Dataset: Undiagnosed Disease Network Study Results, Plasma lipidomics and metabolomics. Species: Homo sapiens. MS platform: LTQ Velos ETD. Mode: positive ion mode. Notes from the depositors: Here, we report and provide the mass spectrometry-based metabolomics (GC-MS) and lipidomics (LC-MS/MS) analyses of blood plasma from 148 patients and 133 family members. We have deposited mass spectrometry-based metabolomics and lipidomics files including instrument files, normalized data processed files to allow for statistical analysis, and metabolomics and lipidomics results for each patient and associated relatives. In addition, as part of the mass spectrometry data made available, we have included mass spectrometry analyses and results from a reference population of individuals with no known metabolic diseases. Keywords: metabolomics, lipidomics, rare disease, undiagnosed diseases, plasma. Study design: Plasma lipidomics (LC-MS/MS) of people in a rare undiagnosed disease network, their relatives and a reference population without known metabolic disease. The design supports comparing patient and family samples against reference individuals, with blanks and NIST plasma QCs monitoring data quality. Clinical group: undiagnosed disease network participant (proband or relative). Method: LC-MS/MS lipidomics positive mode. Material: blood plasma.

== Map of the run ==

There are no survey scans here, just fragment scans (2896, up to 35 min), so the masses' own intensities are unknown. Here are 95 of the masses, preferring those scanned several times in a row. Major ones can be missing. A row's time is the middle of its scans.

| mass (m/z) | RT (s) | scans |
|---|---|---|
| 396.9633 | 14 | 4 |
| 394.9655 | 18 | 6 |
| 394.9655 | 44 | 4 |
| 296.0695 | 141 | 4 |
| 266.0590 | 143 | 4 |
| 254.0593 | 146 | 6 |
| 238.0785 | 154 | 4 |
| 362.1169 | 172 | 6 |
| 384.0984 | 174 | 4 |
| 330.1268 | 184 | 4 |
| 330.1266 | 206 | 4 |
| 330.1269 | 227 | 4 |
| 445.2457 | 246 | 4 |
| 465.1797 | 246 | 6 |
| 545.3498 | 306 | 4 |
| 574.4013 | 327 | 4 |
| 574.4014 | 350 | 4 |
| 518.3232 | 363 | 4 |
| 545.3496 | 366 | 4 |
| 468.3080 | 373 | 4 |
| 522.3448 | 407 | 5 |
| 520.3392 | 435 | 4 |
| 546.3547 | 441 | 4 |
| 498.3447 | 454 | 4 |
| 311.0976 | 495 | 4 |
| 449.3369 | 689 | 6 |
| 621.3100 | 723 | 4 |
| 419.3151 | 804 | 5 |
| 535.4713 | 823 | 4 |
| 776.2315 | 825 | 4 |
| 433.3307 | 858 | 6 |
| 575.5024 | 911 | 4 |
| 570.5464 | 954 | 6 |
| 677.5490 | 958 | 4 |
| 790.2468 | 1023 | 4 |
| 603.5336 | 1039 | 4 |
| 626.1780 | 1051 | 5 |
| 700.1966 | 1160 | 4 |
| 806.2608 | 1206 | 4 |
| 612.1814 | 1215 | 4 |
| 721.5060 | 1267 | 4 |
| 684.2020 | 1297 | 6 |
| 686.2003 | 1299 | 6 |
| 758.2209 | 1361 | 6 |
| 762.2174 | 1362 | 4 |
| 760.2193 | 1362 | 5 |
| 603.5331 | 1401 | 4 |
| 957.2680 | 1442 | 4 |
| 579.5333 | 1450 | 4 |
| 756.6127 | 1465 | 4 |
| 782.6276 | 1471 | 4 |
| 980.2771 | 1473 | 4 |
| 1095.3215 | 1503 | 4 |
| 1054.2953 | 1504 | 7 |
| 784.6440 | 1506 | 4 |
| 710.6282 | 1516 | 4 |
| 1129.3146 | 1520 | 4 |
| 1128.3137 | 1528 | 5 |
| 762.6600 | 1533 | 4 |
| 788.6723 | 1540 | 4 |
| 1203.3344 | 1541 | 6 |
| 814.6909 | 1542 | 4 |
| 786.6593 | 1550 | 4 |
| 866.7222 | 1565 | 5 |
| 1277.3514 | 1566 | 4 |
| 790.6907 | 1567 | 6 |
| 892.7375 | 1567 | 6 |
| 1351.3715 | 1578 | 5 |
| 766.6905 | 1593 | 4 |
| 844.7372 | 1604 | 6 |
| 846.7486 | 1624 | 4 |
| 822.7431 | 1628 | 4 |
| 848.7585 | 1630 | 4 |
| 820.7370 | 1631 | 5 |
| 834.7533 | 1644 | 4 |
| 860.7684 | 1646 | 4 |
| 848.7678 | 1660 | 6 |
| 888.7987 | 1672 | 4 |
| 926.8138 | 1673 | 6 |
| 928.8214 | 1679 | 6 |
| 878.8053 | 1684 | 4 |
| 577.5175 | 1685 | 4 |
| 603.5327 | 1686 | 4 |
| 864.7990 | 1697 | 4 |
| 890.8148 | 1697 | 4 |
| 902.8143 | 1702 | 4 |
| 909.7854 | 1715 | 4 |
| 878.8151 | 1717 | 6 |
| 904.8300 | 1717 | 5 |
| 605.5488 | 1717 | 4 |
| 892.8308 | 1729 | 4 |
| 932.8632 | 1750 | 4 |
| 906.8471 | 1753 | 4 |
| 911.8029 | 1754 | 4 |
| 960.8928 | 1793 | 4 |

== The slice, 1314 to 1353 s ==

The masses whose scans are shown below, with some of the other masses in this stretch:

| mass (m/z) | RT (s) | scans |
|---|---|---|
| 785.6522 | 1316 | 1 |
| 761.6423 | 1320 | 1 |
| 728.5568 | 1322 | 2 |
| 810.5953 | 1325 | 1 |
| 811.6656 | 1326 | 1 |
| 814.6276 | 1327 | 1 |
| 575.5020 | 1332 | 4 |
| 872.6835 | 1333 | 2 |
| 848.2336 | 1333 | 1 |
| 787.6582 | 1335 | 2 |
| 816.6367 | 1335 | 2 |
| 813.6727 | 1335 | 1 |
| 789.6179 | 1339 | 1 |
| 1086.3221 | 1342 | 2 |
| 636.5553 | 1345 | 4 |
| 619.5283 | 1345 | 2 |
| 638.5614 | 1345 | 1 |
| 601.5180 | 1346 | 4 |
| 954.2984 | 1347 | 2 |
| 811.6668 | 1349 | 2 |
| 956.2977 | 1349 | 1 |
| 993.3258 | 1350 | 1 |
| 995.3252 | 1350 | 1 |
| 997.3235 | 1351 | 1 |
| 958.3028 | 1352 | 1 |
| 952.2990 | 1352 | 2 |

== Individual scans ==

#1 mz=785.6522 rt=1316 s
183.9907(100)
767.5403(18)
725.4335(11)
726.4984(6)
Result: Best ion formula, uncertain: C45H90N2O6P+.

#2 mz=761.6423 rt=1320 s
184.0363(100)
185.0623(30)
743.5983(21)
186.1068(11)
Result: A weak lead: SM 38:1;O2, C43H87N2O6P, [M+H]+. The selected precursor is its M+2 isotope peak.

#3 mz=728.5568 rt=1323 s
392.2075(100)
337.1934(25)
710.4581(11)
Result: Best ion formula, uncertain: C41H79NO7P+.

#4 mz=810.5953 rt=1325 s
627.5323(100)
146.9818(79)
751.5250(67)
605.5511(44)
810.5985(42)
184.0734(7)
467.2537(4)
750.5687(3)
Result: Best ion formula, uncertain: C44H86NNaO8P+. This scan alone may not settle the call.
Peaks:
146.9818 C2H5NaO4P+
467.2537 C23H41NaO6P+
605.5511 C39H73O4+
751.5250 C41H77NaO8P+ loss of C3H9N
810.5985 precursor

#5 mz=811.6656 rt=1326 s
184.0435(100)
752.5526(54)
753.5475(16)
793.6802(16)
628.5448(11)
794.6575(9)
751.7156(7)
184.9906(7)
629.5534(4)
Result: A weak lead: SM 40:0;O2, C45H93N2O6P, [M+Na]+. This scan alone may not settle the call.
Peaks:
628.5448 C37H75NO4P+

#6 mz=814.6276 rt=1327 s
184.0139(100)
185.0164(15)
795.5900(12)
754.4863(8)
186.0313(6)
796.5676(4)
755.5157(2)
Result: Best ion formula, uncertain: C46H89NO8P+. This scan alone may not settle the call.
Peaks:
186.0313 C7H9NO3P+

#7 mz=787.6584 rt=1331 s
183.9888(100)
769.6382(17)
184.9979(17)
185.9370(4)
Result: A weak lead: SM 40:2;O2, C45H89N2O6P, [M+H]+. The selected precursor is its M+2 isotope peak.

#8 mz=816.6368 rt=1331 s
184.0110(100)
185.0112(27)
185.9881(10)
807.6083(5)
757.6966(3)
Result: Best ion formula, uncertain: C46H89NO8P+. The selected precursor is its M+2 isotope peak.

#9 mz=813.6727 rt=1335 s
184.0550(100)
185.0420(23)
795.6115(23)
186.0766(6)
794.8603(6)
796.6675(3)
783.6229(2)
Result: Best ion formula, uncertain: C47H92N2O6P+. The selected precursor is its M+2 isotope peak.

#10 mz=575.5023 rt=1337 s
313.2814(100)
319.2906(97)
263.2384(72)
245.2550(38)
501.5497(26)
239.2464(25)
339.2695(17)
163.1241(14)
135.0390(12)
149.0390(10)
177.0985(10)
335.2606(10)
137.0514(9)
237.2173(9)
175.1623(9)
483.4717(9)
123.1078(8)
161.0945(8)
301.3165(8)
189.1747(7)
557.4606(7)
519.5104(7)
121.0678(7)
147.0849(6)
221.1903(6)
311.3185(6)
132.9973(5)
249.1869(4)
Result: Composition C37H67O4+; not identified further. This scan alone may not settle the call. Much of the strong signal is not assigned to this ion.

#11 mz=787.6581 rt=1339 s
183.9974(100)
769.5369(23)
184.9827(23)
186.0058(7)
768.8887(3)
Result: Best ion formula, uncertain: C45H90N2O6P+. The selected precursor is its M+2 isotope peak.

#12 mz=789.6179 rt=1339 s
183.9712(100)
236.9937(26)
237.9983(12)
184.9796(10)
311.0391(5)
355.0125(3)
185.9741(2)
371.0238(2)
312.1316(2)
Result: Best ion formula, uncertain: C44H87NO8P+. The selected precursor is its M+1 isotope peak.

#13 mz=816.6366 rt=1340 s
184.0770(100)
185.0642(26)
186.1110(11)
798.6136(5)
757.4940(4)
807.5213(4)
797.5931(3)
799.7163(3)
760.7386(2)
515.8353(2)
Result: Best ion formula, uncertain: C46H89NO8P+. The selected precursor is its M+2 isotope peak.

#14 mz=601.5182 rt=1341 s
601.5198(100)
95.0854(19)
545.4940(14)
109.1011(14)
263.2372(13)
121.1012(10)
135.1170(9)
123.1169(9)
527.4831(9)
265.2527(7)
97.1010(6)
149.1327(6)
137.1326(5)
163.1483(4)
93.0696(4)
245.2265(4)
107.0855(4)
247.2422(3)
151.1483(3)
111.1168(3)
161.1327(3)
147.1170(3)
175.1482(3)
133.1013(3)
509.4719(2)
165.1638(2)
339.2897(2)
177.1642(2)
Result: Best ion formula, uncertain: C39H69O4+.
Peaks:
93.0696 C7H9+
95.0854 C7H11+
97.1010 C7H13+
107.0855 C8H11+
109.1011 C8H13+
111.1168 C8H15+
121.1012 C9H13+
123.1169 C9H15+
133.1013 C10H13+
135.1170 C10H15+
137.1326 C10H17+
147.1170 C11H15+
149.1327 C11H17+
151.1483 C11H19+
161.1327 C12H17+
163.1483 C12H19+
165.1638 C12H21+
175.1482 C13H19+
177.1642 C13H21+
245.2265 C18H29+
247.2422 C18H31+
263.2372 C18H31O+
265.2527 C18H33O+
339.2897 C21H39O3+
509.4719 C36H61O+ loss of C3H8O3
527.4831 C36H63O2+ loss of C3H6O2
545.4940 C36H65O3+ loss of C3H4O
601.5198 precursor

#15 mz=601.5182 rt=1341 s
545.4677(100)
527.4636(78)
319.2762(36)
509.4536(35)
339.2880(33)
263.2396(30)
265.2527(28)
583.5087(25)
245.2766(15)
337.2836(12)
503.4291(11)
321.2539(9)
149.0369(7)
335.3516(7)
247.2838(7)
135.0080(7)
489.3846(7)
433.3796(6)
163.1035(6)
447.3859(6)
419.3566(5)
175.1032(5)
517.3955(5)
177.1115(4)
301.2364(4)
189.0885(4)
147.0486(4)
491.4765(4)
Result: Best ion formula, uncertain: C39H69O4+.

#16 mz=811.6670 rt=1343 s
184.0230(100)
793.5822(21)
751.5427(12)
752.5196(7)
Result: Best ion formula, uncertain: C47H92N2O6P+. This scan alone may not settle the call.

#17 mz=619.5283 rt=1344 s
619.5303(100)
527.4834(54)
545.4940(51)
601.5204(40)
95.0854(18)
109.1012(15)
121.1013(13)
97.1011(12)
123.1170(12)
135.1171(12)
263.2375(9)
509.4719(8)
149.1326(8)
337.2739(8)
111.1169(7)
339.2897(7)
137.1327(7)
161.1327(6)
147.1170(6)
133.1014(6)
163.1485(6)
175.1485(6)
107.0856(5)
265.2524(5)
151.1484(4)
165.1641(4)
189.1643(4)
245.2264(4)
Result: Best ion formula, uncertain: C39H71O5+.
Peaks:
95.0854 C7H11+
97.1011 C7H13+
107.0856 C8H11+
109.1012 C8H13+
111.1169 C8H15+
121.1013 C9H13+
123.1170 C9H15+
133.1014 C10H13+
135.1171 C10H15+
137.1327 C10H17+
147.1170 C11H15+
149.1326 C11H17+
151.1484 C11H19+
161.1327 C12H17+
163.1485 C12H19+
165.1641 C12H21+
175.1485 C13H19+
189.1643 C14H21+
245.2264 C18H29+
263.2375 C18H31O+
265.2524 C18H33O+
337.2739 C21H37O3+
339.2897 C21H39O3+
509.4719 C36H61O+
527.4834 C36H63O2+ loss of C3H8O3
545.4940 C36H65O3+ loss of C3H6O2
601.5204 C39H69O4+ loss of H2O
619.5303 precursor

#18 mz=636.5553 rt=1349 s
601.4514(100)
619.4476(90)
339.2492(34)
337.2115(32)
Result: Best ion formula, uncertain: C39H74NO5+. This scan alone may not settle the call. Much of the strong signal is not assigned to this ion.

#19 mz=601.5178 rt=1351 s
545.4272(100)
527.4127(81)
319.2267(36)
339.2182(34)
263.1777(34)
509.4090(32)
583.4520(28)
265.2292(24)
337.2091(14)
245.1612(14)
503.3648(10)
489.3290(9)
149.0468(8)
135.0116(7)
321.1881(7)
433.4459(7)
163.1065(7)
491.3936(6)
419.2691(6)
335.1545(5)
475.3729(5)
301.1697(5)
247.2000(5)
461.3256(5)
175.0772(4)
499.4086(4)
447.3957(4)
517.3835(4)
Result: Best ion formula, uncertain: C39H69O4+. Much of the strong signal is not assigned to this ion.

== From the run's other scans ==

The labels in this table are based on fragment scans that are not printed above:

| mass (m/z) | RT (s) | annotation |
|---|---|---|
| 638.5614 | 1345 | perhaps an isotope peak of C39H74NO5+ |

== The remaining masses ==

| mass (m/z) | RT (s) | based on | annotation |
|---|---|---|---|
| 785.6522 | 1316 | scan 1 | tentatively C45H90N2O6P+ |
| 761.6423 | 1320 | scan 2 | perhaps an isotope peak of C43H88N2O6P+ |
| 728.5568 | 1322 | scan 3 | tentatively C41H79NO7P+ |
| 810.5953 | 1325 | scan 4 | tentatively C44H86NNaO8P+ |
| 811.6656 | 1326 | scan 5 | tentatively SM 40:0;O2, C45H93N2O6P [M+Na]+ |
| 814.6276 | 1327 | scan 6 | tentatively C46H89NO8P+ |
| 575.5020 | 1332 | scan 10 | probably C37H67O4+ (the spectrum may be mixed) |
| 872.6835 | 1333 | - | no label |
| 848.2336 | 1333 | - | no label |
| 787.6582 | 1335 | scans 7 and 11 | perhaps an isotope peak of C45H90N2O6P+ |
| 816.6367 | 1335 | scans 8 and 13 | perhaps an isotope peak of C46H89NO8P+ |
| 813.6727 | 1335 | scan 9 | perhaps an isotope peak of C47H92N2O6P+ |
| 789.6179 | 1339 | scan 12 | perhaps an isotope peak of C44H87NO8P+ |
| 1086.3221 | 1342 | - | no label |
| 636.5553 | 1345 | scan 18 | tentatively C39H74NO5+ (the spectrum may be mixed) |
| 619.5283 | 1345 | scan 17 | tentatively C39H71O5+ |
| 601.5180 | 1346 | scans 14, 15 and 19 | tentatively C39H69O4+ |
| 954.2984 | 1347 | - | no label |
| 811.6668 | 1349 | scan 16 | tentatively C47H92N2O6P+ |
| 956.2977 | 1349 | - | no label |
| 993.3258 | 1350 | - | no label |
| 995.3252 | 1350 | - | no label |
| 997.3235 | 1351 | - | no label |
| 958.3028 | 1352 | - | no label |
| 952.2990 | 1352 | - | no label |